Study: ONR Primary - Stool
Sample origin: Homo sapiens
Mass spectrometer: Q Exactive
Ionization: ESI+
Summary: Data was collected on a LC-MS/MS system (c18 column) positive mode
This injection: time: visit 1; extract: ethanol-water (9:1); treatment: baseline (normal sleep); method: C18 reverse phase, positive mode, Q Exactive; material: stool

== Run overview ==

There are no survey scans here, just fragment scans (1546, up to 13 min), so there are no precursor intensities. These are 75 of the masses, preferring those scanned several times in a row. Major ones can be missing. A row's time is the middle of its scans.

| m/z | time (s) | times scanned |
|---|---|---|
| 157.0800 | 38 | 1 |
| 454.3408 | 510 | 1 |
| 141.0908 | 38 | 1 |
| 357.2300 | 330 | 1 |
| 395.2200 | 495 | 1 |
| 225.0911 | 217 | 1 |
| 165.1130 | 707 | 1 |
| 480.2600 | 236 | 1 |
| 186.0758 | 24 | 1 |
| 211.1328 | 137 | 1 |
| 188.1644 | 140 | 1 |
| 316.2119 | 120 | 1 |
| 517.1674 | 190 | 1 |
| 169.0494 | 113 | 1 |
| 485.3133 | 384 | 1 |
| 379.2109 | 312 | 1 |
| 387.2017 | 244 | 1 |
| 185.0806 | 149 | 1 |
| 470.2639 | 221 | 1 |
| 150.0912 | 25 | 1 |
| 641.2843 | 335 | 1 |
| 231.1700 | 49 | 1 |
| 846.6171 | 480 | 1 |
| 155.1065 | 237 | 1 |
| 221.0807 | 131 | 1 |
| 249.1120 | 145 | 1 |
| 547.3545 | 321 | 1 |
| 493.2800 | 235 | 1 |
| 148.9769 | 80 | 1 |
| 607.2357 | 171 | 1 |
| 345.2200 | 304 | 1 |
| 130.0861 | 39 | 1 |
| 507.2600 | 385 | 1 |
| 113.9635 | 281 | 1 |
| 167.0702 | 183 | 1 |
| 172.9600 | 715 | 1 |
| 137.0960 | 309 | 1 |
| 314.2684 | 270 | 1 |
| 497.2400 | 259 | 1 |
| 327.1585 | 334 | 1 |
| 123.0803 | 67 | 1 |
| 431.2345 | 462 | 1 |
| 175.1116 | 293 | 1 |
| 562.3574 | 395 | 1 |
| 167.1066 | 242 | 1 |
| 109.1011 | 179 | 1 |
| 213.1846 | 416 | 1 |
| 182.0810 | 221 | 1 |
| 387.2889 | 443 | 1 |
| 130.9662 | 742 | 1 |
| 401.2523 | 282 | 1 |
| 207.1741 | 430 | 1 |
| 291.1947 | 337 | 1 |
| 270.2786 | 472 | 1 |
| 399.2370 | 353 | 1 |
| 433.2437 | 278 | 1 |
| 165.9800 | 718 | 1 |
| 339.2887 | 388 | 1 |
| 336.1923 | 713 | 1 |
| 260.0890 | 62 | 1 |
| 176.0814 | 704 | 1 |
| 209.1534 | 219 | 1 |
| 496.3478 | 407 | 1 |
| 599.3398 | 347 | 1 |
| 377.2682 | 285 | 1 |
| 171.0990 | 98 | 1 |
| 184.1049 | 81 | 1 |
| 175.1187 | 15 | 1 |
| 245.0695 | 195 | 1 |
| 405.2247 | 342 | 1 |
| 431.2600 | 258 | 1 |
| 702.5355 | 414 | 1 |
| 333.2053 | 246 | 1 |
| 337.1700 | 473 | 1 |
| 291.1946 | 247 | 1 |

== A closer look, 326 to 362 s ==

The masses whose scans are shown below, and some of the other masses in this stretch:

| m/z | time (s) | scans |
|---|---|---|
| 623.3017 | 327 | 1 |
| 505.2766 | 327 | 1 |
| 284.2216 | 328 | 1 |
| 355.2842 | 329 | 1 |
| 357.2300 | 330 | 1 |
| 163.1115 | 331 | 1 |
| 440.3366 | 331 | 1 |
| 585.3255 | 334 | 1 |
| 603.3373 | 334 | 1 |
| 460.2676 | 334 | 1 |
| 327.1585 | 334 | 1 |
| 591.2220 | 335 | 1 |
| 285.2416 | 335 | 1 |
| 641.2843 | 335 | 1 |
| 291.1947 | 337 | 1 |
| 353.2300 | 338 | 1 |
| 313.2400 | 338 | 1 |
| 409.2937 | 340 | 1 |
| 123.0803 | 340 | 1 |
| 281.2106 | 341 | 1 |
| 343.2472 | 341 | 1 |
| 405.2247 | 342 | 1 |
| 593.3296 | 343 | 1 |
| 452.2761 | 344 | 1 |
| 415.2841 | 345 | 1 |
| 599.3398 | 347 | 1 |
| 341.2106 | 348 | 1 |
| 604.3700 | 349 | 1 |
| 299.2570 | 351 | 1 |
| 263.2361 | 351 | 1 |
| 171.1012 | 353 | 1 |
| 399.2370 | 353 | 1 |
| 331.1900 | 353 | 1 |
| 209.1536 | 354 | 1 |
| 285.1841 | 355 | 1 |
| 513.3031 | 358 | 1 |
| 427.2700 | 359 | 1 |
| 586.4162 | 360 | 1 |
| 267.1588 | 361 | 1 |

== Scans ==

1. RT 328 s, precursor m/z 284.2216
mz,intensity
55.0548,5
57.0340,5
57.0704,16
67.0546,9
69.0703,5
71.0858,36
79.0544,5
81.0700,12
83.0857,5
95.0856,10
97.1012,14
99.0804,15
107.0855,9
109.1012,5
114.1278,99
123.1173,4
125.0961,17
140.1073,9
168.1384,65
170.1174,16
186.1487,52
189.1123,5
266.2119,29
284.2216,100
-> The ion is C16H30NO3+.
Fragment ions: 55.0548 C4H7+; 57.0340 C3H5O+; 57.0704 C4H9+; 67.0546 C5H7+; 69.0703 C5H9+; 71.0858 C5H11+; 79.0544 C6H7+; 81.0700 C6H9+; 83.0857 C6H11+; 95.0856 C7H11+; 97.1012 C7H13+; 99.0804 C6H11O+; 107.0855 C8H11+; 109.1012 C8H13+; 114.1278 C7H16N+; 123.1173 C9H15+; 125.0961 C8H13O+; 140.1073 C8H14NO+; 168.1384 C10H18NO+; 170.1174 C9H16NO2+; 186.1487 C10H20NO2+ (loss of C6H10O); 266.2119 C16H28NO2+ (loss of H2O); 284.2216 precursor

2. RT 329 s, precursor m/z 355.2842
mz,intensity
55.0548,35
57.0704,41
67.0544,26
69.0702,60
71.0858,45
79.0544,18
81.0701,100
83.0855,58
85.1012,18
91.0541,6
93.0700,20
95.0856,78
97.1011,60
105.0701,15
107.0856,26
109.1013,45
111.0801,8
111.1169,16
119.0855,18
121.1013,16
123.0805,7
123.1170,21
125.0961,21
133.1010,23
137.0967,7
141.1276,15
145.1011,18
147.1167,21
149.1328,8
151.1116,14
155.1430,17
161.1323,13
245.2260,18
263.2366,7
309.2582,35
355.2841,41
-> Likely formula C21H38O4 ([M+H]+, ion C21H39O4+).
Fragment ions: 55.0548 C4H7+; 57.0704 C4H9+; 67.0544 C5H7+; 69.0702 C5H9+; 71.0858 C5H11+; 79.0544 C6H7+; 81.0701 C6H9+; 83.0855 C6H11+; 85.1012 C6H13+; 91.0541 C7H7+; 93.0700 C7H9+; 95.0856 C7H11+; 97.1011 C7H13+; 105.0701 C8H9+; 107.0856 C8H11+; 109.1013 C8H13+; 111.0801 C7H11O+; 111.1169 C8H15+; 119.0855 C9H11+; 121.1013 C9H13+; 123.0805 C8H11O+; 123.1170 C9H15+; 125.0961 C8H13O+; 133.1010 C10H13+; 137.0967 C9H13O+; 141.1276 C9H17O+; 145.1011 C11H13+; 147.1167 C11H15+; 149.1328 C11H17+; 151.1116 C10H15O+; 155.1430 C10H19O+; 161.1323 C12H17+; 245.2260 C18H29+; 263.2366 C18H31O+ (loss of C3H8O3); 355.2841 precursor

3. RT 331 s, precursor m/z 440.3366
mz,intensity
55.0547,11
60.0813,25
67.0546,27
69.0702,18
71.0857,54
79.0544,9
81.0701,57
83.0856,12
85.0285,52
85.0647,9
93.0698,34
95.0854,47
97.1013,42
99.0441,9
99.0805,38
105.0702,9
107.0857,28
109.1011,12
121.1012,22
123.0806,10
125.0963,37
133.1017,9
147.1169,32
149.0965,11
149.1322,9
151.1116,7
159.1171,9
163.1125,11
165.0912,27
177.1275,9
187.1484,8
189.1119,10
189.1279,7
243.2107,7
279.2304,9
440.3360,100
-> Lipid: CAR 18:2;O (C25H45NO5, [M+H]+).
Fragment ions: 55.0547 C4H7+; 60.0813 C3H10N+; 67.0546 C5H7+; 69.0702 C5H9+; 71.0857 C5H11+; 79.0544 C6H7+; 81.0701 C6H9+; 83.0856 C6H11+; 85.0285 C4H5O2+; 85.0647 C5H9O+; 93.0698 C7H9+; 95.0854 C7H11+; 97.1013 C7H13+; 99.0441 C5H7O2+; 99.0805 C6H11O+; 105.0702 C8H9+; 107.0857 C8H11+; 109.1011 C8H13+; 121.1012 C9H13+; 123.0806 C8H11O+; 125.0963 C8H13O+; 133.1017 C10H13+; 147.1169 C11H15+; 149.0965 C10H13O+; 149.1322 C11H17+; 151.1116 C10H15O+; 159.1171 C12H15+; 163.1125 C11H15O+; 165.0912 C10H13O2+; 177.1275 C12H17O+; 187.1484 C14H19+; 189.1119 C9H17O4+; 189.1279 C13H17O+; 440.3360 precursor

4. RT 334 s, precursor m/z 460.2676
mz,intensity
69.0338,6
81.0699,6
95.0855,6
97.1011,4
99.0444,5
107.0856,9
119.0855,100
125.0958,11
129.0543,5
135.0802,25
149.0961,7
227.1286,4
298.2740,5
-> Level 4: C25H35N5O2 | [M+Na]+.
Fragment ions: 69.0338 C4H5O+; 81.0699 C6H9+; 95.0855 C7H11+; 97.1011 C7H13+; 99.0444 C5H7O2+; 107.0856 C8H11+; 119.0855 C9H11+; 125.0958 C8H13O+; 135.0802 C9H11O+; 149.0961 C10H13O+; 227.1286 C13H15N4+

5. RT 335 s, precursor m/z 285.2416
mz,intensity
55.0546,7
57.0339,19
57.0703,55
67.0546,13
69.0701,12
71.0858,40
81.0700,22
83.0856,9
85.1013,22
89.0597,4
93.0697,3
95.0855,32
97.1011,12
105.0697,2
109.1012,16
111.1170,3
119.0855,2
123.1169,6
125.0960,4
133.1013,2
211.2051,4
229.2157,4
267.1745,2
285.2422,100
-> MG 14:0, C17H34O4, [M+H-H2O]+ (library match). Branching and the place of the chain on the backbone are not determined. Belongs to monoacylglycerol.
Fragment ions: 55.0546 C4H7+; 57.0339 C3H5O+; 57.0703 C4H9+; 67.0546 C5H7+; 69.0701 C5H9+; 71.0858 C5H11+; 81.0700 C6H9+; 83.0856 C6H11+; 85.1013 C6H13+; 95.0855 C7H11+; 97.1011 C7H13+; 109.1012 C8H13+; 111.1170 C8H15+; 123.1169 C9H15+; 211.2051 C14H27O+ (loss of C3H6O2); 229.2157 C14H29O2+ (loss of C3H4O); 285.2422 precursor

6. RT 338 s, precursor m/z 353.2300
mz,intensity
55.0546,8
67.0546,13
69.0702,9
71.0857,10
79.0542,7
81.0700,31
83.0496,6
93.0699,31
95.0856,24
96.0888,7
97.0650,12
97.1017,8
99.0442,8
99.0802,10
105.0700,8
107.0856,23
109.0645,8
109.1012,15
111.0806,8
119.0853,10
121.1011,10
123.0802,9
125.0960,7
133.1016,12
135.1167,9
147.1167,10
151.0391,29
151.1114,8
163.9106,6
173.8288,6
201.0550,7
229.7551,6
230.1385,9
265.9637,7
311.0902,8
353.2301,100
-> Ion formula probably C20H33O5+. This spectrum alone may not be enough to confirm it.
Fragment ions: 55.0546 C4H7+; 67.0546 C5H7+; 69.0702 C5H9+; 71.0857 C5H11+; 79.0542 C6H7+; 81.0700 C6H9+; 83.0496 C5H7O+; 93.0699 C7H9+; 95.0856 C7H11+; 97.0650 C6H9O+; 97.1017 C7H13+; 99.0442 C5H7O2+; 99.0802 C6H11O+; 105.0700 C8H9+; 107.0856 C8H11+; 109.0645 C7H9O+; 109.1012 C8H13+; 111.0806 C7H11O+; 119.0853 C9H11+; 121.1011 C9H13+; 123.0802 C8H11O+; 125.0960 C8H13O+; 133.1016 C10H13+; 135.1167 C10H15+; 147.1167 C11H15+; 151.0391 C8H7O3+; 151.1114 C10H15O+; 353.2301 precursor

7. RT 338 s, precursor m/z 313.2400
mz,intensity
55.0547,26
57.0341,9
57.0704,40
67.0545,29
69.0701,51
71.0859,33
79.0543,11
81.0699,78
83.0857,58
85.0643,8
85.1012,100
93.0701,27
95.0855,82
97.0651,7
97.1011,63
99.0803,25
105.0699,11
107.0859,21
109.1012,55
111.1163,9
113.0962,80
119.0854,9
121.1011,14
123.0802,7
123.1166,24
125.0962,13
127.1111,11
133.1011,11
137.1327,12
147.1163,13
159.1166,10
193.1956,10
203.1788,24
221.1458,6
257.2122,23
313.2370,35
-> Fragments with one fitting formula: 137.1327 C10H17+, 123.1166 C9H15+, 121.1011 C9H13+, 113.0962 C7H13O+, 111.1163 C8H15+, 109.1012 C8H13+, 107.0859 C8H11+, 105.0699 C8H9+, 99.0803 C6H11O+, 97.1011 C7H13+, 97.0651 C6H9O+, 95.0855 C7H11+, 93.0701 C7H9+, 85.1012 C6H13+, 83.0857 C6H11+, 81.0699 C6H9+, 79.0543 C6H7+, 71.0859 C5H11+, 69.0701 C5H9+, 67.0545 C5H7+, 57.0704 C4H9+, 57.0341 C3H5O+, 55.0547 C4H7+.

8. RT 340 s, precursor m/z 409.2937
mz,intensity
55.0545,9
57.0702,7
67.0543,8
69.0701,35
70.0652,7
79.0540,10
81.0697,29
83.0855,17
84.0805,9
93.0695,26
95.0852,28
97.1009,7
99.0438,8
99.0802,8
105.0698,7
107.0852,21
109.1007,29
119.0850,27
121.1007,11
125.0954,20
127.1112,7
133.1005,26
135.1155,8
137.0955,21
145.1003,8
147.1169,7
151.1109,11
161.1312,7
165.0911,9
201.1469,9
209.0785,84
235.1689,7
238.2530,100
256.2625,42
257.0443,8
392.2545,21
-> Ion formula probably C24H41O5+.
Fragment ions: 55.0545 C4H7+; 57.0702 C4H9+; 67.0543 C5H7+; 69.0701 C5H9+; 79.0540 C6H7+; 81.0697 C6H9+; 83.0855 C6H11+; 93.0695 C7H9+; 95.0852 C7H11+; 97.1009 C7H13+; 99.0438 C5H7O2+; 99.0802 C6H11O+; 105.0698 C8H9+; 107.0852 C8H11+; 109.1007 C8H13+; 119.0850 C9H11+; 121.1007 C9H13+; 125.0954 C8H13O+; 127.1112 C8H15O+; 133.1005 C10H13+; 137.0955 C9H13O+; 145.1003 C11H13+; 147.1169 C11H15+; 151.1109 C10H15O+; 165.0911 C10H13O2+; 235.1689 C15H23O2+

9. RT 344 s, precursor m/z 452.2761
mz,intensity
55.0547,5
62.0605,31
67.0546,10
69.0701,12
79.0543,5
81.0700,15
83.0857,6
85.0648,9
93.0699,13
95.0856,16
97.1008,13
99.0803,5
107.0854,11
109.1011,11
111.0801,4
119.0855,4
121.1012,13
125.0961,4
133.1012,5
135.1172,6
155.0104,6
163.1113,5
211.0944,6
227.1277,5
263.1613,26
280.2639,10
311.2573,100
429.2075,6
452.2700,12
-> LPE 16:1, C21H42NO7P, [M+H]+; lysophosphatidylethanolamine by its class-specific fragments.
Fragment ions: 55.0547 C4H7+; 62.0605 C2H8NO+; 67.0546 C5H7+; 69.0701 C5H9+; 79.0543 C6H7+; 81.0700 C6H9+; 83.0857 C6H11+; 85.0648 C5H9O+; 93.0699 C7H9+; 95.0856 C7H11+; 97.1008 C7H13+; 99.0803 C6H11O+; 107.0854 C8H11+; 109.1011 C8H13+; 111.0801 C7H11O+; 119.0855 C9H11+; 121.1012 C9H13+; 125.0961 C8H13O+; 133.1012 C10H13+; 135.1172 C10H15+; 155.0104 C3H8O5P+; 163.1113 C11H15O+; 227.1277 C12H19O4+; 280.2639 C18H34NO+; 311.2573 C19H35O3+

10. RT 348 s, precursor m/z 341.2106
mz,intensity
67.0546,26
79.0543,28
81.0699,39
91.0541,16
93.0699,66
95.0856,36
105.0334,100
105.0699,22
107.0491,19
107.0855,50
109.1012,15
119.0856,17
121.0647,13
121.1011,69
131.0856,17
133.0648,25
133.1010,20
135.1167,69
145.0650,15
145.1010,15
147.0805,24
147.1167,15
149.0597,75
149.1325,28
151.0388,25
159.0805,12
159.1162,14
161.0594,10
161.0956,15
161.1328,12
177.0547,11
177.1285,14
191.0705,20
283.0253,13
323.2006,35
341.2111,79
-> The ion is C22H29O3+.
Fragment ions: 67.0546 C5H7+; 79.0543 C6H7+; 81.0699 C6H9+; 91.0541 C7H7+; 93.0699 C7H9+; 95.0856 C7H11+; 105.0334 C7H5O+; 105.0699 C8H9+; 107.0491 C7H7O+; 107.0855 C8H11+; 109.1012 C8H13+; 119.0856 C9H11+; 121.0647 C8H9O+; 121.1011 C9H13+; 131.0856 C10H11+; 133.0648 C9H9O+; 133.1010 C10H13+; 135.1167 C10H15+; 145.0650 C10H9O+; 145.1010 C11H13+; 147.0805 C10H11O+; 147.1167 C11H15+; 149.0597 C9H9O2+; 149.1325 C11H17+; 151.0388 C8H7O3+; 159.0805 C11H11O+; 159.1162 C12H15+; 161.0594 C10H9O2+; 161.0956 C11H13O+; 161.1328 C12H17+; 177.0547 C10H9O3+; 191.0705 C11H11O3+; 323.2006 C22H27O2+ (loss of H2O); 341.2111 precursor

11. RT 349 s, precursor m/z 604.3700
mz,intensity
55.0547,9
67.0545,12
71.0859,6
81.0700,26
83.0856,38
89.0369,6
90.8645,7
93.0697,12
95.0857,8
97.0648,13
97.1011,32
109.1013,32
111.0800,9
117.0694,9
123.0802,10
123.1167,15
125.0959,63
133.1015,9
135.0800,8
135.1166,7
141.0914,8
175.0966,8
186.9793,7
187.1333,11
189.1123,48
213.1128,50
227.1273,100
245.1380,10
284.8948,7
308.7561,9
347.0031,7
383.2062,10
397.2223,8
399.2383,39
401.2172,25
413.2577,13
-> Likely formula C30H50O11 ([M+NH4]+, ion C30H54NO11+).
Fragment ions: 55.0547 C4H7+; 67.0545 C5H7+; 71.0859 C5H11+; 81.0700 C6H9+; 83.0856 C6H11+; 93.0697 C7H9+; 95.0857 C7H11+; 97.0648 C6H9O+; 97.1011 C7H13+; 109.1013 C8H13+; 111.0800 C7H11O+; 117.0694 C9H9+; 123.0802 C8H11O+; 123.1167 C9H15+; 125.0959 C8H13O+; 133.1015 C10H13+; 135.0800 C9H11O+; 135.1166 C10H15+; 141.0914 C8H13O2+; 175.0966 C8H15O4+; 187.1333 C10H19O3+; 189.1123 C9H17O4+; 213.1128 C11H17O4+; 227.1273 C12H19O4+; 245.1380 C12H21O5+; 383.2062 C20H31O7+; 397.2223 C21H33O7+; 399.2383 C21H35O7+; 401.2172 C20H33O8+

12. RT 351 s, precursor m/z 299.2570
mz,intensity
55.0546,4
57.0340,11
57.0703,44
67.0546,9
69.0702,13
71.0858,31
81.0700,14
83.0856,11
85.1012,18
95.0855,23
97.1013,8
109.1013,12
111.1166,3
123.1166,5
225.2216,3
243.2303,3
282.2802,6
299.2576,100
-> The ion is C18H35O3+. Class: Glycerolipids.
Fragment ions: 55.0546 C4H7+; 57.0340 C3H5O+; 57.0703 C4H9+; 67.0546 C5H7+; 69.0702 C5H9+; 71.0858 C5H11+; 81.0700 C6H9+; 83.0856 C6H11+; 85.1012 C6H13+; 95.0855 C7H11+; 97.1013 C7H13+; 109.1013 C8H13+; 111.1166 C8H15+; 123.1166 C9H15+; 225.2216 C15H29O+ (loss of C3H6O2); 299.2576 precursor

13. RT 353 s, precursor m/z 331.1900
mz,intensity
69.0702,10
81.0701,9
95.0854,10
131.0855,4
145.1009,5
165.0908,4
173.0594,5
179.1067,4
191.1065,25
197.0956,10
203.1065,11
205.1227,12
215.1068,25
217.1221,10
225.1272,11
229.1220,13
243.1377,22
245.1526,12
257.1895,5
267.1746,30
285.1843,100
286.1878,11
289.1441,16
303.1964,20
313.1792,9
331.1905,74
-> Tentative: carnosol (C20H26O4, [M+H]+), CC(C)c1cc2c(c(O)c1O)C13CCCC(C)(C)C1CC2OC3=O, or a close isomer. Belongs to Lipids and lipid-like molecules > Prenol lipids.
Fragment ions: 165.0908 C10H13O2+; 173.0594 C11H9O2+; 191.1065 C12H15O2+; 197.0956 C14H13O+; 203.1065 C13H15O2+; 205.1227 C13H17O2+; 215.1068 C14H15O2+; 217.1221 C14H17O2+; 225.1272 C16H17O+; 229.1220 C15H17O2+; 243.1377 C16H19O2+ (loss of C4H8O2); 257.1895 C18H25O+ (loss of C2H2O3); 267.1746 C19H23O+ (loss of CH2O2 + H2O); 285.1843 C19H25O2+ (loss of CH2O2); 289.1441 C17H21O4+ (loss of C3H6); 303.1964 C19H27O3+ (loss of CO); 313.1792 C20H25O3+ (loss of H2O); 331.1905 precursor

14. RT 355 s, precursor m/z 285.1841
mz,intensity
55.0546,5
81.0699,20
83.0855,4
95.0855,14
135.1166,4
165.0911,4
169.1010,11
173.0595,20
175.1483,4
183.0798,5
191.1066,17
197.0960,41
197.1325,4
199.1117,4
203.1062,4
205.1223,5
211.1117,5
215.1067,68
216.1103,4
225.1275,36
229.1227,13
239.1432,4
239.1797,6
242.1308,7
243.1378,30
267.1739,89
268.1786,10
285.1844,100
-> The ion is C19H25O2+. Possibly formed in the source.
Fragment ions: 55.0546 C4H7+; 81.0699 C6H9+; 83.0855 C6H11+; 95.0855 C7H11+; 135.1166 C10H15+; 165.0911 C10H13O2+; 169.1010 C13H13+; 173.0595 C11H9O2+; 175.1483 C13H19+; 183.0798 C13H11O+; 191.1066 C12H15O2+ (loss of C7H10); 197.0960 C14H13O+ (loss of C5H12O); 197.1325 C15H17+ (loss of C4H8O2); 199.1117 C14H15O+ (loss of C5H10O); 203.1062 C13H15O2+ (loss of C6H10); 205.1223 C13H17O2+ (loss of C6H8); 211.1117 C15H15O+ (loss of C4H10O); 215.1067 C14H15O2+ (loss of C5H10); 225.1275 C16H17O+ (loss of C3H8O); 229.1227 C15H17O2+ (loss of C4H8); 239.1432 C17H19O+ (loss of C2H6O); 239.1797 C18H23+ (loss of CH2O2); 243.1378 C16H19O2+ (loss of C3H6); 267.1739 C19H23O+ (loss of H2O); 285.1844 precursor

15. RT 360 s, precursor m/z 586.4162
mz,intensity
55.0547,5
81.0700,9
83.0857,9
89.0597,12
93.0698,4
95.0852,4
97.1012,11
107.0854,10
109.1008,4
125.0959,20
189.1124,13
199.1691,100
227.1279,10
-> Likely CCCCCCCCCC(=O)OCCOCCOCCOCCOCCOCCOCCOCCOCCO (C28H56O11, [M+NH4]+).
Candidates for C28H56O11 [M+NH4]+, with the chance of each: CCCCCCCCCC(=O)OCCOCCOCCOCCOCCOCCOCCOCCOCCO: 0.70; not listed: 0.30
Fragment ions: 55.0547 C4H7+; 81.0700 C6H9+; 83.0857 C6H11+; 89.0597 C4H9O2+; 93.0698 C7H9+; 95.0852 C7H11+; 97.1012 C7H13+; 107.0854 C8H11+; 109.1008 C8H13+; 125.0959 C8H13O+; 189.1124 C9H17O4+; 199.1691 C12H23O2+; 227.1279 C12H19O4+

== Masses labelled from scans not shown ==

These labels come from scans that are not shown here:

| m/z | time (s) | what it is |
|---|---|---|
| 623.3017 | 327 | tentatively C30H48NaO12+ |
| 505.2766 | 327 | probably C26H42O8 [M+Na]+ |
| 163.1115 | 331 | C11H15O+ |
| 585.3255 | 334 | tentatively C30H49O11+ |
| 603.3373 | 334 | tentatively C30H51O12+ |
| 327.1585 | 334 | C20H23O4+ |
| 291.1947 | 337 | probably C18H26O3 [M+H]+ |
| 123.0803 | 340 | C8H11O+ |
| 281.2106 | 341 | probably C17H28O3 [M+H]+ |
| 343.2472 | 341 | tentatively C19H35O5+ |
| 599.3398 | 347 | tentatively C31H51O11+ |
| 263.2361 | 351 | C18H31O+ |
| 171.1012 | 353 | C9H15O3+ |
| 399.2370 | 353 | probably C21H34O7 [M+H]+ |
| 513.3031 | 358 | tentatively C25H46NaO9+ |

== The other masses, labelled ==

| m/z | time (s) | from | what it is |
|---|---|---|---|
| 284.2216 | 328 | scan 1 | C16H30NO3+ |
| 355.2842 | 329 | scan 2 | probably C21H38O4 [M+H]+ |
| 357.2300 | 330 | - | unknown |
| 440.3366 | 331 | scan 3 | CAR 18:2;O, C25H45NO5 [M+H]+ |
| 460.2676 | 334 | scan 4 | probably C25H35N5O2 [M+Na]+ |
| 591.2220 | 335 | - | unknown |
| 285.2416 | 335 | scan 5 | putatively MG 14:0, C17H34O4 [M+H-H2O]+ |
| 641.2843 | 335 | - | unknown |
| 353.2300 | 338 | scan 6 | tentatively C20H33O5+ |
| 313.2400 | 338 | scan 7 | unknown |
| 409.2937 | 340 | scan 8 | tentatively C24H41O5+ |
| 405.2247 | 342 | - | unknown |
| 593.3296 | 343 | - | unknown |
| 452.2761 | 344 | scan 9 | LPE 16:1, C21H42NO7P [M+H]+ |
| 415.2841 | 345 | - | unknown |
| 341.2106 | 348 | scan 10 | C22H29O3+ |
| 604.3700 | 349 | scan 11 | probably C30H50O11 [M+NH4]+ |
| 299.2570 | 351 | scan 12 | C18H35O3+ |
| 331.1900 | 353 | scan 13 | tentatively carnosol or an isomer, C20H26O4 [M+H]+ |
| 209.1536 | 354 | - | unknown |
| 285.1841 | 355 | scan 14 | C19H25O2+ |
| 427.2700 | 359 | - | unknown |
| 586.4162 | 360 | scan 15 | likely CCCCCCCCCC(=O)OCCOCCOCCOCCOCCOCCOCCOCCOCCO, C28H56O11 [M+NH4]+, usually a lab contaminant |
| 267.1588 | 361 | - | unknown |